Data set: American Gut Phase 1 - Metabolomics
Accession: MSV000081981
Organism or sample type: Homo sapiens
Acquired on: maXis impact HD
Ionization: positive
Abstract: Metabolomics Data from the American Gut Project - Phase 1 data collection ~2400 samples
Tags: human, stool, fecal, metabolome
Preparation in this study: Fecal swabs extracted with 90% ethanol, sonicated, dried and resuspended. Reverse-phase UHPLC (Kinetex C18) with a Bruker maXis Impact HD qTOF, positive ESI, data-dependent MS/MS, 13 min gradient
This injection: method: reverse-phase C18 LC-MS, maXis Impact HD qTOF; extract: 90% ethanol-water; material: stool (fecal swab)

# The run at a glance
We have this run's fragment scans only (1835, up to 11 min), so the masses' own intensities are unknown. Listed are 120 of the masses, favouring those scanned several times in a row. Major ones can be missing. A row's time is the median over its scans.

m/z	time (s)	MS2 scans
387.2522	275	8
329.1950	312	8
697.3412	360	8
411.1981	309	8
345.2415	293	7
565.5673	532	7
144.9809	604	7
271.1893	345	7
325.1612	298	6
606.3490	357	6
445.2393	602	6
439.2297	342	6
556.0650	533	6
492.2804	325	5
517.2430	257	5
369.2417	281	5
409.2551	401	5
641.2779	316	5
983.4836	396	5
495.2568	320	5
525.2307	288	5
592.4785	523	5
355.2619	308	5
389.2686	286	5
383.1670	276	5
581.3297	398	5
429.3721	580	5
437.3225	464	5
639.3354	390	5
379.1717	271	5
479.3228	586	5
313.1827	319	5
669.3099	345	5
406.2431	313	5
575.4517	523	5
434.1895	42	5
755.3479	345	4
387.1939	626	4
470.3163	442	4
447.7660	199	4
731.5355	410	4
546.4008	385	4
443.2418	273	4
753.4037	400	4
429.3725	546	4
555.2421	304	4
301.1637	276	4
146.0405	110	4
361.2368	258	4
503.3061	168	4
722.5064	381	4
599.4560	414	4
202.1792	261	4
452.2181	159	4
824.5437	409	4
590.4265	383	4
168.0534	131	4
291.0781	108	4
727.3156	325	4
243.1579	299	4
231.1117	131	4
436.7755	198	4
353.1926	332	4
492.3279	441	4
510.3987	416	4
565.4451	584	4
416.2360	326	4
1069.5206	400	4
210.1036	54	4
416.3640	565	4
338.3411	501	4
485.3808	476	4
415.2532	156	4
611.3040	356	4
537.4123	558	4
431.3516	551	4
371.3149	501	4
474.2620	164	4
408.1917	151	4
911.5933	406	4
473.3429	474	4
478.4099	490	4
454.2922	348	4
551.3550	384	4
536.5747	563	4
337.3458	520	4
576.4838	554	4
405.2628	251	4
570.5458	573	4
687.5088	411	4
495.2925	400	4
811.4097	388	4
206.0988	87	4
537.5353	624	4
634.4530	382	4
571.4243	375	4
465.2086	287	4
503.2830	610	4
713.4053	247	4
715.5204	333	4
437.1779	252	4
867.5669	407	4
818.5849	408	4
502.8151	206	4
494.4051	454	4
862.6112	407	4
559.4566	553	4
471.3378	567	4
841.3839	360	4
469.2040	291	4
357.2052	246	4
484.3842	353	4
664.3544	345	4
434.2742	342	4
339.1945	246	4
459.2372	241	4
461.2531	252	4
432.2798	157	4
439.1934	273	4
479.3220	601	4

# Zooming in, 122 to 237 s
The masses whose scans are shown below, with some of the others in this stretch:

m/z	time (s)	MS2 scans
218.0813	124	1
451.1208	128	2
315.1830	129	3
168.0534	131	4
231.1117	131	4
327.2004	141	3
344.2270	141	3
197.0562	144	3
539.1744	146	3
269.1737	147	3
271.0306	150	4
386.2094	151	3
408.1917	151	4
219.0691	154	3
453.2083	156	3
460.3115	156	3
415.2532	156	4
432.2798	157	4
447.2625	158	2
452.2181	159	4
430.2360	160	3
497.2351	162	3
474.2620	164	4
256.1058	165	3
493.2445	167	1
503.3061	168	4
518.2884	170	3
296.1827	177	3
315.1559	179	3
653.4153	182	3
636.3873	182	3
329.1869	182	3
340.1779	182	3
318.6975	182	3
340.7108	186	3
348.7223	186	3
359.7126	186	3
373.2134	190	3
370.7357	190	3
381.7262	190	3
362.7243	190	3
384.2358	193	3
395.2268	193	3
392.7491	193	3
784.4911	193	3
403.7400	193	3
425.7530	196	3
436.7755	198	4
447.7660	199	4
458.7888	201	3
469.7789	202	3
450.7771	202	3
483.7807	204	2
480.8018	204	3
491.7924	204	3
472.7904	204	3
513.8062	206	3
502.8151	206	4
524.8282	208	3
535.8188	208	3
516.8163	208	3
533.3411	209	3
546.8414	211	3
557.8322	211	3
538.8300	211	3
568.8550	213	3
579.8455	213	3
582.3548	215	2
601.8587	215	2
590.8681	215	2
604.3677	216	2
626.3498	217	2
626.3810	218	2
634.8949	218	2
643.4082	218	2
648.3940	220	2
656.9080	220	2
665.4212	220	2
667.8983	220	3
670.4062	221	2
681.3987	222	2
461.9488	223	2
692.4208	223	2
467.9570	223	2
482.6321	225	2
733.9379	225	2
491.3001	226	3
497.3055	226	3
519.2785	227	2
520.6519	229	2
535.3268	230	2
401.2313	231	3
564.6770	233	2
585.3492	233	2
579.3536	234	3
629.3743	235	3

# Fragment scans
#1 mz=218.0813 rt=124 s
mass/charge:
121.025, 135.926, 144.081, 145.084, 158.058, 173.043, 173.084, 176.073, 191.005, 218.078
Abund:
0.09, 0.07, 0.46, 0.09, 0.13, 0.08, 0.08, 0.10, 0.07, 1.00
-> Losses from the precursor: C2H2O3 to 144.081. Small ions: 144.081 C10H10N+. Ranked ion formulas (unconfirmed): C12H12NO3+ 0.28. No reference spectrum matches.

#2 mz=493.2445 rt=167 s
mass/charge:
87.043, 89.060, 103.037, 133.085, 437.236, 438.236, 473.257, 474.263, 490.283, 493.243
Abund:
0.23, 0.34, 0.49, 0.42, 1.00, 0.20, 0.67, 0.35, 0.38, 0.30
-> Small ions: 89.060 C4H9O2+, 87.043 C4H7O2+. Possible markers: 89.060 (polyethylene glycol unit). No formula scored well. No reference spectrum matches.

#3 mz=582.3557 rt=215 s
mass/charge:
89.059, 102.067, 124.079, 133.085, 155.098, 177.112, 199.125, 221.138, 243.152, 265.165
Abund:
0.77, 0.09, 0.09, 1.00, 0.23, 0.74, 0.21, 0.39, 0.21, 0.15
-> Small ions: 89.059 C4H9O2+. Possible markers: 89.059 (polyethylene glycol unit). No formula scored well. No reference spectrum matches.

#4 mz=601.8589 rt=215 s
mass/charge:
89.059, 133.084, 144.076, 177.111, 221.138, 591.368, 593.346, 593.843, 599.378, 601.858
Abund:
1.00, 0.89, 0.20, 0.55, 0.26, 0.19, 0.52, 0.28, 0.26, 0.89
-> Small ions: 144.076 C5H10N3O2+, 89.059 C4H9O2+. Possible markers: 89.059 (polyethylene glycol unit). No formula scored well. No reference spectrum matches.

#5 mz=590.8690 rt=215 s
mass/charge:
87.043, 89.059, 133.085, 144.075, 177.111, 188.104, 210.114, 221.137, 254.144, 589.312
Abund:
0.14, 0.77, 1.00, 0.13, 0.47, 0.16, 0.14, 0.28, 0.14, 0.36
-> Small ions: 89.059 C4H9O2+, 87.043 C4H7O2+. Possible markers: 89.059 (polyethylene glycol unit). No formula scored well. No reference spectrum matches.

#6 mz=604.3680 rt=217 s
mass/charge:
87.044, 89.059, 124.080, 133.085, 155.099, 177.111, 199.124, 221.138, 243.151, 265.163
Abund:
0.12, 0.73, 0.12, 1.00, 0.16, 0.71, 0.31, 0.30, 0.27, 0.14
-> Composition C30H54NO11+; not identified further. A better scan would help confirm this.
Peak formulas, by exact mass: 87.044 C4H7O2+; 89.059 C4H9O2+; 133.085 C6H13O3+; 221.138 C10H21O5+; 265.163 C12H25O6+

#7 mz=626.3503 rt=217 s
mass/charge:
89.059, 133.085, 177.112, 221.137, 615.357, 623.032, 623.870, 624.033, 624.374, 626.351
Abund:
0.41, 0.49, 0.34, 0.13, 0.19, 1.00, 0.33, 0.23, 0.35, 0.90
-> Ion formula probably C30H53NNaO11+. This ion alone may not settle the call.

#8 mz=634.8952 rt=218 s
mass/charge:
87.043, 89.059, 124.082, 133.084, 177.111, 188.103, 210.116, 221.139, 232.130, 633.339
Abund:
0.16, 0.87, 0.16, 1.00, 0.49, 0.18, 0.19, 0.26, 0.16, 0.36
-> Small ions: 89.059 C4H9O2+, 87.043 C4H7O2+. Possible markers: 89.059 (polyethylene glycol unit). No formula scored well. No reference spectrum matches.

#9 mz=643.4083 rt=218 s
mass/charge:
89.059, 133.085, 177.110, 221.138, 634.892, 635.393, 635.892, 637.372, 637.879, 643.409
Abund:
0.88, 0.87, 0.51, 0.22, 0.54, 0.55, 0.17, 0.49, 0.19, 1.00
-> Ion formula probably C34H59O11+. A better scan would help confirm this.

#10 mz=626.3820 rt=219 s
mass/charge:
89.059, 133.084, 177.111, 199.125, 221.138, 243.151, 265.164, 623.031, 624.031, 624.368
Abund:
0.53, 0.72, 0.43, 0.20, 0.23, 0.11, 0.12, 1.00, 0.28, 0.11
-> Small ions: 89.059 C4H9O2+. Possible markers: 89.059 (polyethylene glycol unit). No formula scored well. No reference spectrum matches.

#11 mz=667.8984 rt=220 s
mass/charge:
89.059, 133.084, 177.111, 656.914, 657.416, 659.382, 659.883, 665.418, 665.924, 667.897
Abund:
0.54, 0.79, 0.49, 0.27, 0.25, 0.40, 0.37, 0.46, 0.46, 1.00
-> Small ions: 89.059 C4H9O2+. Possible markers: 89.059 (polyethylene glycol unit). No formula scored well. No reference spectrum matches.

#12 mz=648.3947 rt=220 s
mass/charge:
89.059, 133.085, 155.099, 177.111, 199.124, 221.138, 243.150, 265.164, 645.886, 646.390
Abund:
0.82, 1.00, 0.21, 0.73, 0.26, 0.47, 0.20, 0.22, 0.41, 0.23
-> Ion formula probably C32H58NO12+. A better scan would help confirm this.
Peak formulas, by exact mass: 89.059 C4H9O2+; 133.085 C6H13O3+; 221.138 C10H21O5+; 265.164 C12H25O6+

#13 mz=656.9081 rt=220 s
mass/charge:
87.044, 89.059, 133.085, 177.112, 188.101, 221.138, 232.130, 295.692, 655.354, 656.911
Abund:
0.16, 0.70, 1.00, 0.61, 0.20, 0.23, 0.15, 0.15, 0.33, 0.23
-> Small ions: 89.059 C4H9O2+, 87.044 C4H7O2+. Possible markers: 89.059 (polyethylene glycol unit). No formula scored well. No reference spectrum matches.

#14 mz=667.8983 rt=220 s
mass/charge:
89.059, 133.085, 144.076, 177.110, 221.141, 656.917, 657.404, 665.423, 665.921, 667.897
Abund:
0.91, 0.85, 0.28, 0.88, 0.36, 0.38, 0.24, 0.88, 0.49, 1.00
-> Small ions: 144.076 C5H10N3O2+, 89.059 C4H9O2+. Possible markers: 89.059 (polyethylene glycol unit). No formula scored well. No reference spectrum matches.

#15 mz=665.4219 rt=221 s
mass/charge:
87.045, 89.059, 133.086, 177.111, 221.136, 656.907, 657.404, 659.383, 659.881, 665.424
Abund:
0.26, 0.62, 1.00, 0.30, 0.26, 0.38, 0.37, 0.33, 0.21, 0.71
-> Ion formula probably C32H66KO11+. A better scan would help confirm this.

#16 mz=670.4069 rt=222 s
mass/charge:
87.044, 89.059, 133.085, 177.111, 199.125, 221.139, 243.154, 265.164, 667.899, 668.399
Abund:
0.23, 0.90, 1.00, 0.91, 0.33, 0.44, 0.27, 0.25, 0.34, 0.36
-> Small ions: 89.059 C4H9O2+, 87.044 C4H7O2+. Possible markers: 89.059 (polyethylene glycol unit). No formula scored well. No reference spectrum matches.

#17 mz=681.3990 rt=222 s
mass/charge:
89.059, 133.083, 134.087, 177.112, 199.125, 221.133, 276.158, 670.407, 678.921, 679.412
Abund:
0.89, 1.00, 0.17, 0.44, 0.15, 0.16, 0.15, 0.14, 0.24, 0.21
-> Small ions: 89.059 C4H9O2+. Possible markers: 89.059 (polyethylene glycol unit). No formula scored well. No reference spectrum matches.

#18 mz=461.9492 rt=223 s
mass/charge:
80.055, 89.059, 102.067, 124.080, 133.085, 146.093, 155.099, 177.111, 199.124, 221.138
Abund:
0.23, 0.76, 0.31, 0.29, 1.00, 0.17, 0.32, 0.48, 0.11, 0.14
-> Small ions: 89.059 C4H9O2+. Possible markers: 89.059 (polyethylene glycol unit). No formula scored well. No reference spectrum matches.

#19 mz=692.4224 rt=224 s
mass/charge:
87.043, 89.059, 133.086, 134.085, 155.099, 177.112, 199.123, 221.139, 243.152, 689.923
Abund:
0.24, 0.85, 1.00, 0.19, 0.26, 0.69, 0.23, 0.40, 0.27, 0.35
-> Ion formula probably C34H62NO13+. A better scan would help confirm this.
Peak formulas, by exact mass: 87.043 C4H7O2+; 89.059 C4H9O2+; 133.086 C6H13O3+; 221.139 C10H21O5+

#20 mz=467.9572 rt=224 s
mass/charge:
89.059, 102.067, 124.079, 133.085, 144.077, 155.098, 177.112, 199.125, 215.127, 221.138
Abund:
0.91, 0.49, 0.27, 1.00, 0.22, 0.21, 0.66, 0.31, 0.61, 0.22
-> Small ions: 89.059 C4H9O2+. Possible markers: 89.059 (polyethylene glycol unit). No formula scored well. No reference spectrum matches.

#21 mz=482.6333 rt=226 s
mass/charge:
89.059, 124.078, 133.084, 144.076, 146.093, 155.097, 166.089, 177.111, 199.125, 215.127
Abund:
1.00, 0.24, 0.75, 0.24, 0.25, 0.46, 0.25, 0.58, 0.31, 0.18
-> Small ions: 144.076 C5H10N3O2+, 89.059 C4H9O2+. Possible markers: 89.059 (polyethylene glycol unit). No formula scored well. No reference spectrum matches.

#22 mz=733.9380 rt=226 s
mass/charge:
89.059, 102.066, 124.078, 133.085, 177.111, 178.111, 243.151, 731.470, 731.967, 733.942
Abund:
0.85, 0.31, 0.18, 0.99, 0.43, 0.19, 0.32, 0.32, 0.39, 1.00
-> Small ions: 89.059 C4H9O2+. Possible markers: 89.059 (polyethylene glycol unit). No formula scored well. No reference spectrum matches.

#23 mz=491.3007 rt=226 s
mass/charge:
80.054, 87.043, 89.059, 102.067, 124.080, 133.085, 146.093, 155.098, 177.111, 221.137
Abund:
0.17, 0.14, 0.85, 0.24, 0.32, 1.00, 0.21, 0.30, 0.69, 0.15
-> Ion formula probably C28H43O7+. This ion alone may not settle the call.
Peak formulas, by exact mass: 87.043 C4H7O2+

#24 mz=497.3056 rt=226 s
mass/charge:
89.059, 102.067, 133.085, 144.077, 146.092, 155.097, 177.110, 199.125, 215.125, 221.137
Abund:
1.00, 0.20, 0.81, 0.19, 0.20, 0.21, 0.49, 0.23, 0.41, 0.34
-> Small ions: 89.059 C4H9O2+. Possible markers: 89.059 (polyethylene glycol unit). No formula scored well. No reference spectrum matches.

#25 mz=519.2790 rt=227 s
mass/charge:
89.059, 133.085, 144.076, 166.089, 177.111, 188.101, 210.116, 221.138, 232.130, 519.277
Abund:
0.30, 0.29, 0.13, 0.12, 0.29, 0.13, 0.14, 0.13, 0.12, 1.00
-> Ion formula probably C25H43O11+. A better scan would help confirm this.

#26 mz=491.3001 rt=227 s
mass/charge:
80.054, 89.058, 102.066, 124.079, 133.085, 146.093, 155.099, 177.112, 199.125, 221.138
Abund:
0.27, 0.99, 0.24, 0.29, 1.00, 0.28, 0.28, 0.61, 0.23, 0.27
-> Ion formula probably C28H43O7+. This ion alone may not settle the call.

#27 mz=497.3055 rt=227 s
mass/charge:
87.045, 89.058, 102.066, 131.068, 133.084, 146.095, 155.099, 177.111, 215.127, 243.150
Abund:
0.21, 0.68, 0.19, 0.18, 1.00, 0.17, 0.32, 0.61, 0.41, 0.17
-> Small ions: 87.045 C4H7O2+. No formula scored well. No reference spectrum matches.

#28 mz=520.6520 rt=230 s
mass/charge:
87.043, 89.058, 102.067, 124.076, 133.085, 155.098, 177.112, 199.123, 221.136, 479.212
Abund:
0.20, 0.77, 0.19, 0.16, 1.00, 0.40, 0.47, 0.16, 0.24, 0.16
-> Small ions: 124.076 C7H10NO+, 87.043 C4H7O2+. No formula scored well. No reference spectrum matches.

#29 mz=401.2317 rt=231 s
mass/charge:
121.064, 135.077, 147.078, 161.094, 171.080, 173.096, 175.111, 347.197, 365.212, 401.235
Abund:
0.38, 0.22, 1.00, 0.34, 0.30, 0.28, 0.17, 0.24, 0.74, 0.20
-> Likely formula C24H32O5 ([M+H]+, ion C24H33O5+).

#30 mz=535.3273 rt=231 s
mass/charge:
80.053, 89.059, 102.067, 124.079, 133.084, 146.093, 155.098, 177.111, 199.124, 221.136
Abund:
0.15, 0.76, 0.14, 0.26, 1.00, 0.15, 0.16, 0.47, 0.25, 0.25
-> Ion formula probably C30H47O8+. A better scan would help confirm this. Much of the strong signal is not assigned to this ion.

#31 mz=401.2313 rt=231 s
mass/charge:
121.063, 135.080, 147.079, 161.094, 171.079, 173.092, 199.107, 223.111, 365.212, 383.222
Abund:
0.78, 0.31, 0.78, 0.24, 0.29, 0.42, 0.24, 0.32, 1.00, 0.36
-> Likely formula C24H32O5 ([M+H]+, ion C24H33O5+). Likely class: Steroids and steroid derivatives.
Peak formulas, by exact mass: 135.080 C9H11O+; 147.079 C10H11O+; 223.111 C16H15O+; 365.212 C24H29O3+ loss of 2 H2O; 383.222 C24H31O4+ loss of H2O

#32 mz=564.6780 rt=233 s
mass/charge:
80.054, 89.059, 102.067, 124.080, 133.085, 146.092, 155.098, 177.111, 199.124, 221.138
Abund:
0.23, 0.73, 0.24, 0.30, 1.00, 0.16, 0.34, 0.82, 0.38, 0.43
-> Small ions: 89.059 C4H9O2+. Possible markers: 89.059 (polyethylene glycol unit). No formula scored well. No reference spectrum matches.

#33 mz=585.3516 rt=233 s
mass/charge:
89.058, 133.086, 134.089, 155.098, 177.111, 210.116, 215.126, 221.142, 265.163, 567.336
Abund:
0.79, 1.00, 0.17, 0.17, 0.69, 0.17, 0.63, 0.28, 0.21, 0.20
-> Ion formula probably C27H53O13+. A better scan would help confirm this.
Candidates for C27H52O13 [M+H]+, with the chance of each: 24% C#CCOCCOCCOCCOCCOCCOCCOCCOCCOCCOCCOCCOCCO; 76% something else
Peak formulas, by exact mass: 133.086 C6H13O3+; 215.126 C11H19O4+; 265.163 C12H25O6+; 567.336 C27H51O12+ loss of H2O

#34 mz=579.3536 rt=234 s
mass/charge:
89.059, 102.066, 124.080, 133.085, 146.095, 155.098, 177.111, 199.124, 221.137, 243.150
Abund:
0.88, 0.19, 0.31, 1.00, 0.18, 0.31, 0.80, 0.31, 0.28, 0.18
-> Ion formula probably C32H51O9+. A better scan would help confirm this.

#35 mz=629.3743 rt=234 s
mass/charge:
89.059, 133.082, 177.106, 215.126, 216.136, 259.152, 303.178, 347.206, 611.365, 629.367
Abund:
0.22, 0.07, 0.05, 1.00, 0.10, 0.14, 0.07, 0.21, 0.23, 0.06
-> Ion formula probably C29H57O14+. A better scan would help confirm this.

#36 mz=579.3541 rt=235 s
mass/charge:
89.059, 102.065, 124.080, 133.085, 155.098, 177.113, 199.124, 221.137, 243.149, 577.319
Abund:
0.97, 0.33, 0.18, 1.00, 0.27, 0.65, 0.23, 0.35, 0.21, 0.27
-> Ion formula probably C32H51O9+. A better scan would help confirm this.

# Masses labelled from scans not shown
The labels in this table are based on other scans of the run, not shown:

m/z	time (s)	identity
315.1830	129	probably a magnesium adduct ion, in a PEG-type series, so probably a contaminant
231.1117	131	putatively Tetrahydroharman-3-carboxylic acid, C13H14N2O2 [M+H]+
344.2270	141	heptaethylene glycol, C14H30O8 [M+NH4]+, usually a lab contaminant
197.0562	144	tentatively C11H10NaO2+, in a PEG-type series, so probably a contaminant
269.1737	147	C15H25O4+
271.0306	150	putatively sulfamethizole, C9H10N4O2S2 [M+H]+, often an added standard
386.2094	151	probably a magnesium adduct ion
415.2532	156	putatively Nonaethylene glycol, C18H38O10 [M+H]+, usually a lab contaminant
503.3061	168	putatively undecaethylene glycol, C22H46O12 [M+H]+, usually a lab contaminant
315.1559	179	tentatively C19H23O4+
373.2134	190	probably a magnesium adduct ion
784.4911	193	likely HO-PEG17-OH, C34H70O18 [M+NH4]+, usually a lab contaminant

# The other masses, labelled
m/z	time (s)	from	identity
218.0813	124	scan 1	unknown
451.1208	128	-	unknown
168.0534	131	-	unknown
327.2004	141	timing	probably [M+H]+ of the molecule that gives 344.2270 (heptaethylene glycol), usually a lab contaminant
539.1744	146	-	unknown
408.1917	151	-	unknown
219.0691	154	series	likely a PEG-type polymer or detergent, in a series 44.026 Da apart in neutral mass
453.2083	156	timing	probably [M+K]+ of the molecule that gives 415.2532 (putatively Nonaethylene glycol), usually a lab contaminant
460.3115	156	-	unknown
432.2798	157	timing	probably [M+NH4]+ of the molecule that gives 415.2532 (putatively Nonaethylene glycol), usually a lab contaminant
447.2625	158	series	likely a PEG-type polymer or detergent, in a series 44.026 Da apart in neutral mass
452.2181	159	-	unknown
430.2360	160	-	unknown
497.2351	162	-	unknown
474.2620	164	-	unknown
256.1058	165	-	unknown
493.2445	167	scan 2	unknown
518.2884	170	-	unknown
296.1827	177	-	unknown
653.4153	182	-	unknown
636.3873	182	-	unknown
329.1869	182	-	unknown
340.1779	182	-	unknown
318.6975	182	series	likely a PEG-type polymer or detergent, in a series 44.026 Da apart in neutral mass
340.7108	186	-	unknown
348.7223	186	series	likely a PEG-type polymer or detergent, in a series 44.026 Da apart in neutral mass
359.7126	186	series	likely a PEG-type polymer or detergent, in a series 44.026 Da apart in neutral mass
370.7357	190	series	likely a PEG-type polymer or detergent, in a series 44.026 Da apart in neutral mass
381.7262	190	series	likely a PEG-type polymer or detergent, in a series 44.026 Da apart in neutral mass
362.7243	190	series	likely a PEG-type polymer or detergent, in a series 44.026 Da apart in neutral mass
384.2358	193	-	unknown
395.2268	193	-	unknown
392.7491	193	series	likely a PEG-type polymer or detergent, in a series 44.026 Da apart in neutral mass
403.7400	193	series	likely a PEG-type polymer or detergent, in a series 44.026 Da apart in neutral mass
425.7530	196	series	likely a PEG-type polymer or detergent, in a series 44.026 Da apart in neutral mass
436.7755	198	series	likely a PEG-type polymer or detergent, in a series 44.026 Da apart in neutral mass
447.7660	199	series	likely a PEG-type polymer or detergent, in a series 44.026 Da apart in neutral mass
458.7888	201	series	likely a PEG-type polymer or detergent, in a series 44.026 Da apart in neutral mass
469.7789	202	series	likely a PEG-type polymer or detergent, in a series 44.026 Da apart in neutral mass
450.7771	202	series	likely a PEG-type polymer or detergent, in a series 44.026 Da apart in neutral mass
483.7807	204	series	likely a PEG-type polymer or detergent, in a series 44.026 Da apart in neutral mass
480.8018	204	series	likely a PEG-type polymer or detergent, in a series 44.026 Da apart in neutral mass
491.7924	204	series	likely a PEG-type polymer or detergent, in a series 44.026 Da apart in neutral mass
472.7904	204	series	likely a PEG-type polymer or detergent, in a series 44.026 Da apart in neutral mass
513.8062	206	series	likely a PEG-type polymer or detergent, in a series 44.026 Da apart in neutral mass
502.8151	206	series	likely a PEG-type polymer or detergent, in a series 44.026 Da apart in neutral mass
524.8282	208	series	likely a PEG-type polymer or detergent, in a series 44.026 Da apart in neutral mass
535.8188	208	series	likely a PEG-type polymer or detergent, in a series 44.026 Da apart in neutral mass
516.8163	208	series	likely a PEG-type polymer or detergent, in a series 44.026 Da apart in neutral mass
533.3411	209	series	likely a PEG-type polymer or detergent, in a series 44.026 Da apart in neutral mass
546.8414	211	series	likely a PEG-type polymer or detergent, in a series 44.026 Da apart in neutral mass
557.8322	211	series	likely a PEG-type polymer or detergent, in a series 44.026 Da apart in neutral mass
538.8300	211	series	likely a PEG-type polymer or detergent, in a series 44.026 Da apart in neutral mass
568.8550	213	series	likely a PEG-type polymer or detergent, in a series 44.026 Da apart in neutral mass
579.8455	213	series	likely a PEG-type polymer or detergent, in a series 44.026 Da apart in neutral mass
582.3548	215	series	likely a PEG-type polymer or detergent, in a series 44.026 Da apart in neutral mass
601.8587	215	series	likely a PEG-type polymer or detergent, in a series 44.026 Da apart in neutral mass
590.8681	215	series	likely a PEG-type polymer or detergent, in a series 44.026 Da apart in neutral mass
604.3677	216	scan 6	probably C30H54NO11+, in a PEG-type series, so probably a contaminant
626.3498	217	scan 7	tentatively C30H53NNaO11+
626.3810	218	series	likely a PEG-type polymer or detergent, in a series 44.026 Da apart in neutral mass
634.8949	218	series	likely a PEG-type polymer or detergent, in a series 44.026 Da apart in neutral mass
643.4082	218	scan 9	tentatively C34H59O11+, in a PEG-type series, so probably a contaminant
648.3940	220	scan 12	tentatively C32H58NO12+, in a PEG-type series, so probably a contaminant
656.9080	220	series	likely a PEG-type polymer or detergent, in a series 44.026 Da apart in neutral mass
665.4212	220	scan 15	tentatively C32H66KO11+
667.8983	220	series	likely a PEG-type polymer or detergent, in a series 44.026 Da apart in neutral mass
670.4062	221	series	likely a PEG-type polymer or detergent, in a series 44.026 Da apart in neutral mass
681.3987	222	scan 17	unknown
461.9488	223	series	likely a PEG-type polymer or detergent, in a series 44.026 Da apart in neutral mass
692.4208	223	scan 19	tentatively C34H62NO13+, in a PEG-type series, so probably a contaminant
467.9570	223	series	likely a PEG-type polymer or detergent, in a series 44.026 Da apart in neutral mass
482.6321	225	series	likely a PEG-type polymer or detergent, in a series 44.026 Da apart in neutral mass
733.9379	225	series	likely a PEG-type polymer or detergent, in a series 44.026 Da apart in neutral mass
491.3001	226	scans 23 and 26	tentatively C28H43O7+, in a PEG-type series, so probably a contaminant
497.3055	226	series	likely a PEG-type polymer or detergent, in a series 44.026 Da apart in neutral mass
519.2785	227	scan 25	tentatively C25H43O11+
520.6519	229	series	likely a PEG-type polymer or detergent, in a series 44.026 Da apart in neutral mass
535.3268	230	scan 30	tentatively C30H47O8+ (the spectrum may be mixed), in a PEG-type series, so probably a contaminant
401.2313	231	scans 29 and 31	probably C24H32O5 [M+H]+
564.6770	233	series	likely a PEG-type polymer or detergent, in a series 44.026 Da apart in neutral mass
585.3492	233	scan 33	tentatively C27H53O13+, in a PEG-type series, so probably a contaminant
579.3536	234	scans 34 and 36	tentatively C32H51O9+, in a PEG-type series, so probably a contaminant
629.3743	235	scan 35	tentatively C29H57O14+, in a PEG-type series, so probably a contaminant

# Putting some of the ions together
- At 141 s, 2 masses probably come from one molecule, heptaethylene glycol (C14H30O8), usually a lab contaminant: 344.2270 [M+NH4]+ and 327.2004 [M+H]+.
- At 156 s, 3 masses probably come from one molecule, putatively Nonaethylene glycol (C18H38O10), usually a lab contaminant: 415.2532 [M+H]+, 432.2798 [M+NH4]+ and 453.2083 [M+K]+.